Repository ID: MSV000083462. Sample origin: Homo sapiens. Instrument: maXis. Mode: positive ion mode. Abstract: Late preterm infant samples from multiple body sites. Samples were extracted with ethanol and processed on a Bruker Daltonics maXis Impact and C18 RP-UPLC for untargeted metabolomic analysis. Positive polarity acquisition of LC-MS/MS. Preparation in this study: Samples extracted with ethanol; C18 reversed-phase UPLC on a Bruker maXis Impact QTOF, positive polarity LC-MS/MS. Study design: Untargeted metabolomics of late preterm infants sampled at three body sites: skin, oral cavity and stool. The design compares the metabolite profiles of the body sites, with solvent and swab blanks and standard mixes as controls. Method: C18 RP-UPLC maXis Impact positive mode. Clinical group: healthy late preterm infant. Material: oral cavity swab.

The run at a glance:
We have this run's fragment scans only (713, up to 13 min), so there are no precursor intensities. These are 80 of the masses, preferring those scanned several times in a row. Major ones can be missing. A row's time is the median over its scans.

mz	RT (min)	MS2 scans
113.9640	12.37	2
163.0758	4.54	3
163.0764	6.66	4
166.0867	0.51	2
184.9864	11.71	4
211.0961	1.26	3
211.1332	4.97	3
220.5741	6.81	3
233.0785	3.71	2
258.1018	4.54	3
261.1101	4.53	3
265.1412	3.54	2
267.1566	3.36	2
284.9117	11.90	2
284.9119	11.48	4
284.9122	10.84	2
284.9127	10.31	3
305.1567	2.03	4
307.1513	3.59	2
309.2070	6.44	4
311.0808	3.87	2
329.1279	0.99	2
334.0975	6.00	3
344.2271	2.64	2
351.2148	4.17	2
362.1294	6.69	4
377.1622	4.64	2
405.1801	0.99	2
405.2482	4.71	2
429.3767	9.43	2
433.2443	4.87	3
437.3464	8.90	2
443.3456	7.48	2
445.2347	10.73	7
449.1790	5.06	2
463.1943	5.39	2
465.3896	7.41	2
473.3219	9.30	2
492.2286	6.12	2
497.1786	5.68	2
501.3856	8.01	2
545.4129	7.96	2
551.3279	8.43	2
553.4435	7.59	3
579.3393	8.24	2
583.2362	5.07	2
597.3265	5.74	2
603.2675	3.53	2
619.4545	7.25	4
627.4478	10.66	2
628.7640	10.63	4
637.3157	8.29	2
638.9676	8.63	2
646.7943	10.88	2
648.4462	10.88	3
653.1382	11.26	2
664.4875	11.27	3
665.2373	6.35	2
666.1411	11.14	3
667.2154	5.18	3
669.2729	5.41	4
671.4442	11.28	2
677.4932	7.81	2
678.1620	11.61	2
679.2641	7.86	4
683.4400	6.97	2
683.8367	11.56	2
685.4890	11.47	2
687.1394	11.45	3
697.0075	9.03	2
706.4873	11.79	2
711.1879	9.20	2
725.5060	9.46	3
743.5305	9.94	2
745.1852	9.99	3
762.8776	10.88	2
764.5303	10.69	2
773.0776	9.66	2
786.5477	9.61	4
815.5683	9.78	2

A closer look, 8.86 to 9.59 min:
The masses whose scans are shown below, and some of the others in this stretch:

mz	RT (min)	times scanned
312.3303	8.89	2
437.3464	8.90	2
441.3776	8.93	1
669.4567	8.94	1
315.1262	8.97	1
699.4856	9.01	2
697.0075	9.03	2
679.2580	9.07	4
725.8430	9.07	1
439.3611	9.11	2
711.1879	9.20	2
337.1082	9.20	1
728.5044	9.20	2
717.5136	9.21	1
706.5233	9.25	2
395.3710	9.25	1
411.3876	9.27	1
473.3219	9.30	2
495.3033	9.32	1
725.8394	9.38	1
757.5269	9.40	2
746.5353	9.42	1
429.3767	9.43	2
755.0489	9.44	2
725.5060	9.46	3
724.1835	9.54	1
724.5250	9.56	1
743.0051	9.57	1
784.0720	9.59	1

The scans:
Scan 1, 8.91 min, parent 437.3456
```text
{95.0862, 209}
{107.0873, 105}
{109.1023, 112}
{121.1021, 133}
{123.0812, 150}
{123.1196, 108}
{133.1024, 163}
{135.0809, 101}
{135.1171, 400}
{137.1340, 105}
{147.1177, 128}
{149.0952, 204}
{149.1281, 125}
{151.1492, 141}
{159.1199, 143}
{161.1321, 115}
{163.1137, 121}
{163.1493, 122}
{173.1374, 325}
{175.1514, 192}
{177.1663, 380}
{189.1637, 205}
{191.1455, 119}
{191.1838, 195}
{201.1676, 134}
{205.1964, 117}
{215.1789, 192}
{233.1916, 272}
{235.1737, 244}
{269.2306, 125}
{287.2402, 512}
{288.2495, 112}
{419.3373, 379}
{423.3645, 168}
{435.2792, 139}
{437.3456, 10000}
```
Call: Ion formula C30H45O2+; adduct and structure open. Class: Prenol lipids. A better scan would help confirm this.
Possible structures for C30H44O2 [M+H]+ (probability):
- CC1CCC2(C)CCC3(C)C(=CC(=O)C4C5(C)C=CC(=O)C(C)(C)C5CCC43C)C2C1C (in silico) (5%)
- CC1(C)CCC2(C)CCC3(C)C(=CC(=O)C4C5(C)C=CC(=O)C(C)(C)C5CCC43C)C2C1 (in silico) (5%)
- not listed (90%)
Peak assignments:
- 437.3456 C30H45O2+ precursor
- 287.2402 C20H31O+
- 233.1916 C16H25O+
- 215.1789 C16H23+
- 205.1964 C15H25+
- 189.1637 C14H21+
- 163.1493 C12H19+
- 163.1137 C11H15O+
- 161.1321 C12H17+
- 151.1492 C11H19+
- 149.0952 C10H13O+
- 147.1177 C11H15+
- 137.1340 C10H17+
- 135.1171 C10H15+
- 135.0809 C9H11O+
- 133.1024 C10H13+
- 123.0812 C8H11O+
- 121.1021 C9H13+
- 109.1023 C8H13+
- 107.0873 C8H11+
- 95.0862 C7H11+

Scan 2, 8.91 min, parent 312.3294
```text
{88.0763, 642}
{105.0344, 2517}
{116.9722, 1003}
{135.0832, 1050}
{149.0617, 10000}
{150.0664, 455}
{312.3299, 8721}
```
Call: Ion formula C20H42NO+; adduct and structure open. A better scan would help confirm this. Much of the strong signal is not assigned to this ion.

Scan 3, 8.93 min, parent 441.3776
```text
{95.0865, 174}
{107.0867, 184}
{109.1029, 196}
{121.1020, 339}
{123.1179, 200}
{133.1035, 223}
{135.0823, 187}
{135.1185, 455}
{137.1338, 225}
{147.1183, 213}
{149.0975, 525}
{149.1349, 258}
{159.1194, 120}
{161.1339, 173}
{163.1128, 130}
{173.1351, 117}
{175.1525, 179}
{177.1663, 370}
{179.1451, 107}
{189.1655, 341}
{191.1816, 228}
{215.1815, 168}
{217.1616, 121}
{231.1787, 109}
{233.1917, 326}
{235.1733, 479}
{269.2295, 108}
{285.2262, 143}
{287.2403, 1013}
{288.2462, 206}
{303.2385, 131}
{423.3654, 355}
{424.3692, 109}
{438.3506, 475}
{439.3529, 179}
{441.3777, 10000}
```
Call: Best ion formula, uncertain: C30H49O2+. A better scan would help confirm this.
Possible structures for C30H48O2 [M+H]+ (probability):
- 11-oxo-alpha-amyrin, CC1CCC2(C)CCC3(C)C(=CC(=O)C4C5(C)CCC(O)C(C)(C)C5CCC43C)C2C1C (11%)
- 11-oxo-beta-amyrin, CC1(C)CCC2(C)CCC3(C)C(=CC(=O)C4C5(C)CCC(O)C(C)(C)C5CCC43C)C2C1 (9%)
- not listed (80%)
Peak assignments:
- 441.3777 C30H49O2+ precursor
- 423.3654 C30H47O+ loss of H2O
- 287.2403 C20H31O+
- 269.2295 C20H29+
- 233.1917 C16H25O+
- 215.1815 C16H23+
- 191.1816 C14H23+
- 189.1655 C14H21+
- 179.1451 C12H19O+
- 163.1128 C11H15O+
- 161.1339 C12H17+
- 149.0975 C10H13O+
- 147.1183 C11H15+
- 137.1338 C10H17+
- 135.1185 C10H15+
- 135.0823 C9H11O+
- 123.1179 C9H15+
- 121.1020 C9H13+
- 109.1029 C8H13+
- 107.0867 C8H11+
- 95.0865 C7H11+

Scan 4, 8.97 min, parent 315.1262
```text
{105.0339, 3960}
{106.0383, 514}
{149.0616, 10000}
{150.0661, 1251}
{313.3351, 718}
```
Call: Likely Diethylene glycol dibenzoate, O=C(OCCOCCOC(=O)c1ccccc1)c1ccccc1 or a close isomer (C18H18O5, [M+H]+).
Possible structures for C18H18O5 [M+H]+ (probability):
- Diethylene glycol dibenzoate, O=C(OCCOCCOC(=O)c1ccccc1)c1ccccc1 (45%)
- not listed (55%)
Peak assignments:
- 149.0616 C9H9O2+
- 105.0339 C7H5O+

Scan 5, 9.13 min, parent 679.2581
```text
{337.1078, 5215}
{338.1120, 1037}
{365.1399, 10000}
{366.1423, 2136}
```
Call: Tentative formulas, best first: C31H44NaO15+ 0.10.

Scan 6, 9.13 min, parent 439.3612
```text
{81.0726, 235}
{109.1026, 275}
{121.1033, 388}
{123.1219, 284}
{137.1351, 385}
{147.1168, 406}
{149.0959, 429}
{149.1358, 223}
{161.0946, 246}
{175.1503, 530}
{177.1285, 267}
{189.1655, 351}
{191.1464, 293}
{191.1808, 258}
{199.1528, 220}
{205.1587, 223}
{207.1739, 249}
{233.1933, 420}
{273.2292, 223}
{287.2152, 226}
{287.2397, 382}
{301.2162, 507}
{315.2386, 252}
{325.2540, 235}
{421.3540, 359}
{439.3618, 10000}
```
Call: Best ion formula, uncertain: C30H47O2+.
Peak assignments:
- 439.3618 C30H47O2+ precursor
- 325.2540 C23H33O+
- 301.2162 C20H29O2+
- 287.2397 C20H31O+
- 207.1739 C14H23O+
- 205.1587 C14H21O+
- 191.1808 C14H23+
- 189.1655 C14H21+
- 177.1285 C12H17O+
- 175.1503 C13H19+
- 161.0946 C11H13O+
- 149.0959 C10H13O+
- 147.1168 C11H15+
- 109.1026 C8H13+

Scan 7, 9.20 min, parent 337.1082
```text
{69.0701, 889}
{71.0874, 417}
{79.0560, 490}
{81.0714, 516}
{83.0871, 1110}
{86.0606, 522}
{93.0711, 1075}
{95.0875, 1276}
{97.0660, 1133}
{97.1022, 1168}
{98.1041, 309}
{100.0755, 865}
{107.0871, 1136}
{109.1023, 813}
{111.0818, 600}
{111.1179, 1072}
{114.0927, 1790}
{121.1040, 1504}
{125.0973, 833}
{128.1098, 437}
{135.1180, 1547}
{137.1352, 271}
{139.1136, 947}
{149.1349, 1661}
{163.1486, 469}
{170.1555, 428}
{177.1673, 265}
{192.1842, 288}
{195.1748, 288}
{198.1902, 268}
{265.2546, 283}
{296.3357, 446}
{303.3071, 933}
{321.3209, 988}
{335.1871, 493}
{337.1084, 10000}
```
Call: Best ion formula, uncertain: C18H18NaO5+. A better scan would help confirm this.

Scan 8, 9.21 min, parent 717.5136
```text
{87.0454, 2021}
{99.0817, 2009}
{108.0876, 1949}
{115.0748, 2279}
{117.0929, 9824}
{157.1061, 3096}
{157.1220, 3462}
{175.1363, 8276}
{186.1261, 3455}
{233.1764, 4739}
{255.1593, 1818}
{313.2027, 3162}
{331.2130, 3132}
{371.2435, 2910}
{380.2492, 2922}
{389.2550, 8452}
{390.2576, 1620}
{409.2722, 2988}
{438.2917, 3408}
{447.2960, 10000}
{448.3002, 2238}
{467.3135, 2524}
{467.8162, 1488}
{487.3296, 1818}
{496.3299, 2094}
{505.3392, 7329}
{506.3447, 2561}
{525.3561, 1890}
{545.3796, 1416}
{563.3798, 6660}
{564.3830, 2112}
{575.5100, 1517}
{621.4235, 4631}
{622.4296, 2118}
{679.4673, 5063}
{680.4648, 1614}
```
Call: Low-mass fragments fit 117.0929 C6H13O2+, 87.0454 C4H7O2+.

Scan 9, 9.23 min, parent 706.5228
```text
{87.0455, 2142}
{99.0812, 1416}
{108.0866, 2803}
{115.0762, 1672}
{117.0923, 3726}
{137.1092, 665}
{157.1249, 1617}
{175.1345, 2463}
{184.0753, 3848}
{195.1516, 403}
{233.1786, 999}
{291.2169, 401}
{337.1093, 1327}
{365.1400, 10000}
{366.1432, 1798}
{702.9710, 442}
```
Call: Low-mass fragments fit 137.1092 C8H13N2+, 87.0455 C4H7O2+.

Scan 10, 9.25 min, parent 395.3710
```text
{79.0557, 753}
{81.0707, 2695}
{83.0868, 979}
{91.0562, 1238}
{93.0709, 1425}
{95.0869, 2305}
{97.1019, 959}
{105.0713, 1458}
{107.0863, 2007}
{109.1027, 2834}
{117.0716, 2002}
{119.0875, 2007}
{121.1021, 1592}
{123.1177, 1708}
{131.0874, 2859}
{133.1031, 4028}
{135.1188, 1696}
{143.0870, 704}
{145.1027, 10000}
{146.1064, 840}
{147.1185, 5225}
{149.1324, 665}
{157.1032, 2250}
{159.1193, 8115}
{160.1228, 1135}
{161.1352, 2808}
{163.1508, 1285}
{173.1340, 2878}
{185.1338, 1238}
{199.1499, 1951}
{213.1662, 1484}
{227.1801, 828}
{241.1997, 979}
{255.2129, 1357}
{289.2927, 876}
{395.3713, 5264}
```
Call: Ion C29H47+, likely [M+H-2H2O]+ of C29H50O2; structure open. Class: Steroids and steroid derivatives.
Peak assignments:
- 395.3713 C29H47+ precursor
- 255.2129 C19H27+
- 227.1801 C17H23+
- 213.1662 C16H21+
- 199.1499 C15H19+
- 185.1338 C14H17+
- 173.1340 C13H17+
- 149.1324 C11H17+
- 147.1185 C11H15+
- 145.1027 C11H13+
- 143.0870 C11H11+
- 133.1031 C10H13+
- 131.0874 C10H11+
- 123.1177 C9H15+
- 121.1021 C9H13+
- 119.0875 C9H11+
- 117.0716 C9H9+
- 109.1027 C8H13+
- 107.0863 C8H11+
- 105.0713 C8H9+
- 97.1019 C7H13+
- 95.0869 C7H11+
- 93.0709 C7H9+
- 83.0868 C6H11+
- 81.0707 C6H9+
- 79.0557 C6H7+

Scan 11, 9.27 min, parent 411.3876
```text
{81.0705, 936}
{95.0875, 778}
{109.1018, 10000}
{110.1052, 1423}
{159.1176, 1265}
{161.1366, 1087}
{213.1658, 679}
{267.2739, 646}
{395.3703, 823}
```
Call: Ion C26H51O3+, likely [M+H]+ of C26H50O3; structure open. A better scan would help confirm this.
Peak assignments:
- 159.1176 C12H15+
- 109.1018 C8H13+
- 81.0705 C6H9+

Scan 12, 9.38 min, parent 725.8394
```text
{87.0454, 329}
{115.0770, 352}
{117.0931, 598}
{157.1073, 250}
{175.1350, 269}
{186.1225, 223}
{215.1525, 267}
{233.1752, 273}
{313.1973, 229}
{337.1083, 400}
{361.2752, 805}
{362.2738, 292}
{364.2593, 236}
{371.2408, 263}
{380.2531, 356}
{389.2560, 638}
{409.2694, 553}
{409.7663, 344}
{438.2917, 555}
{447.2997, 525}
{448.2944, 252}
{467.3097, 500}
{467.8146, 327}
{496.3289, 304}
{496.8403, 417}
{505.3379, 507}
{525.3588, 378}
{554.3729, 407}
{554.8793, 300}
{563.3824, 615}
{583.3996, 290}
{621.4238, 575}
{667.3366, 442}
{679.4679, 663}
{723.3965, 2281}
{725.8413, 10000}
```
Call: Low-mass fragments fit 115.0770 C6H11O2+, 87.0454 C4H7O2+.

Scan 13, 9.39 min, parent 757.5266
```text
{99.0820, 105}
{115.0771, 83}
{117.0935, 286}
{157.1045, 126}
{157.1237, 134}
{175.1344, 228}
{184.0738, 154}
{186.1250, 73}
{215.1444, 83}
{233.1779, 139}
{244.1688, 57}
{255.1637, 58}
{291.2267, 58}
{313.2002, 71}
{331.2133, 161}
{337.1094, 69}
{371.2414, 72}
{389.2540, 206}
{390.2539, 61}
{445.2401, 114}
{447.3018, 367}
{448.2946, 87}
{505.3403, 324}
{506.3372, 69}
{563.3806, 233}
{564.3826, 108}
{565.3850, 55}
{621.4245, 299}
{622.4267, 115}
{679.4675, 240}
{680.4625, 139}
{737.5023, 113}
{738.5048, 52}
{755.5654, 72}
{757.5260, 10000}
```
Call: Best ion formula, uncertain: C42H75N2NaO6P+. Another ion of the same compound would help confirm this.
Peak assignments:
- 757.5260 C42H75N2NaO6P+ precursor
- 445.2401 C19H39N2NaO6P+
- 215.1444 C15H19O+
- 186.1250 C11H17NNa+
- 157.1237 C9H17O2+
- 115.0771 C6H11O2+
- 99.0820 C6H11O+

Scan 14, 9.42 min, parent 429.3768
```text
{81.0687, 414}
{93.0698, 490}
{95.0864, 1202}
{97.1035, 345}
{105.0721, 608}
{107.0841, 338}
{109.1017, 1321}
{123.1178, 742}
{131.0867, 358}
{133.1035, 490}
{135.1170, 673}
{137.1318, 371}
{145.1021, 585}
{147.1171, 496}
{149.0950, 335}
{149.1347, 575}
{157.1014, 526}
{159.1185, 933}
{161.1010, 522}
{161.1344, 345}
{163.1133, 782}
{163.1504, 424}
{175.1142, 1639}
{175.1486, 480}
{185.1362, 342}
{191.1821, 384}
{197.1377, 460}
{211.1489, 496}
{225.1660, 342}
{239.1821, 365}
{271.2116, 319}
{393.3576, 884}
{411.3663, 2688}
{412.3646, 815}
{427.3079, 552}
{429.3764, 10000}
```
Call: Best ion formula, uncertain: C29H49O2+.
Peak assignments:
- 429.3764 C29H49O2+ precursor
- 411.3663 C29H47O+ loss of H2O
- 225.1660 C17H21+
- 211.1489 C16H19+
- 175.1486 C13H19+
- 163.1133 C11H15O+
- 161.1344 C12H17+
- 159.1185 C12H15+
- 157.1014 C12H13+
- 149.0950 C10H13O+
- 147.1171 C11H15+
- 145.1021 C11H13+
- 137.1318 C10H17+
- 135.1170 C10H15+
- 131.0867 C10H11+
- 123.1178 C9H15+
- 109.1017 C8H13+
- 107.0841 C8H11+
- 95.0864 C7H11+
- 93.0698 C7H9+
- 81.0687 C6H9+

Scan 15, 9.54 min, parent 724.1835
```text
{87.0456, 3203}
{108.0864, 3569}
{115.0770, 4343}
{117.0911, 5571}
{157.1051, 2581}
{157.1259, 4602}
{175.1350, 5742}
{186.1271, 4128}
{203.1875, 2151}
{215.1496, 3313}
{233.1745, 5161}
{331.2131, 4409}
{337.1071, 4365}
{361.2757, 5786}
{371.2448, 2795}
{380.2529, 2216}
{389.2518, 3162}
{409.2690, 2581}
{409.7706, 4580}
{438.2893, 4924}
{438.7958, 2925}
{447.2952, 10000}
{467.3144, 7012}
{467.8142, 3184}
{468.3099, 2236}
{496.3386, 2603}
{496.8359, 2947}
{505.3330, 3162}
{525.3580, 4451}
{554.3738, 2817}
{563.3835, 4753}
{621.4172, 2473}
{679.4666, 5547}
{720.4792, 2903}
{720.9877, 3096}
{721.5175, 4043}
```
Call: Low-mass fragments fit 115.0770 C6H11O2+, 87.0456 C4H7O2+.

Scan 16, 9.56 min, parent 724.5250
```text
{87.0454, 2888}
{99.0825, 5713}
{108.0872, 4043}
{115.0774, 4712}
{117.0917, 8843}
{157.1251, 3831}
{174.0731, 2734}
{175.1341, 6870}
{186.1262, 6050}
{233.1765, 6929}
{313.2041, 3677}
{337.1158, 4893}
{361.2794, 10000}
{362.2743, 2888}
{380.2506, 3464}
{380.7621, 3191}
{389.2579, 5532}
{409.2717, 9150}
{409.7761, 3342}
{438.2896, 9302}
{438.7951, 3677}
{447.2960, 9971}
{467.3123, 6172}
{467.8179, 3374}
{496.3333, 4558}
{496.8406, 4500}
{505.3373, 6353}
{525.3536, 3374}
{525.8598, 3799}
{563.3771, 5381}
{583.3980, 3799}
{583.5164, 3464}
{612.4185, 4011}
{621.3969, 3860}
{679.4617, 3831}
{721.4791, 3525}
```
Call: Ion formula C41H75NO7P+; adduct and structure open. Class: Glycerophospholipids. A better scan would help confirm this.
Peak assignments:
- 467.3123 C23H48O7P+
- 409.2717 C20H42O6P+
- 233.1765 C12H25O4+
- 186.1262 C13H16N+
- 175.1341 C9H19O3+
- 117.0917 C6H13O2+
- 87.0454 C4H7O2+

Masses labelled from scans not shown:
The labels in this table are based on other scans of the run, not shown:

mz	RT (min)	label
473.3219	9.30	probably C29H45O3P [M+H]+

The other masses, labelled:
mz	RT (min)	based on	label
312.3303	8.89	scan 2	probably C20H42NO+ (the spectrum may be mixed)
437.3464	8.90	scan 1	probably C30H45O2+
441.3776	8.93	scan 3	tentatively C30H49O2+
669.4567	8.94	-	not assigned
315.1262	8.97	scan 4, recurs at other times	likely Diethylene glycol dibenzoate or an isomer, C18H18O5 [M+H]+, usually a lab contaminant (perhaps background, or a peak's tail)
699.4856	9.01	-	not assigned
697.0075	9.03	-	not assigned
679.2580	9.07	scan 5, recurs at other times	not assigned (perhaps background, or a peak's tail)
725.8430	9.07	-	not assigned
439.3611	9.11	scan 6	tentatively C30H47O2+
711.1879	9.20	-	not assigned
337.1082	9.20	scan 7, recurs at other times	tentatively C18H18NaO5+ (perhaps background, or a peak's tail)
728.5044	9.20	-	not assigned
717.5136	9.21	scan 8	not assigned
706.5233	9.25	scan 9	not assigned
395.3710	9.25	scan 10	probably C29H50O2 [M+H-2H2O]+
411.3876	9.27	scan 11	probably C26H50O3 [M+H]+
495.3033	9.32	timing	probably [M+Na]+ of the molecule that gives 473.3219 (C29H45O3P)
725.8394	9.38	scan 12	not assigned
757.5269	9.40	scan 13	tentatively C42H75N2NaO6P+
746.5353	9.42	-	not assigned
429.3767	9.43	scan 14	tentatively C29H49O2+
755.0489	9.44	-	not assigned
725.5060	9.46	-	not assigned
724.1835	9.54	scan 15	not assigned
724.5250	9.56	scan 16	probably C41H75NO7P+
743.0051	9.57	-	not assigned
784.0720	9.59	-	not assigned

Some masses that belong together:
- At 9.30 min, 2 masses probably come from one molecule, C29H45O3P: 473.3219 [M+H]+ and 495.3033 [M+Na]+.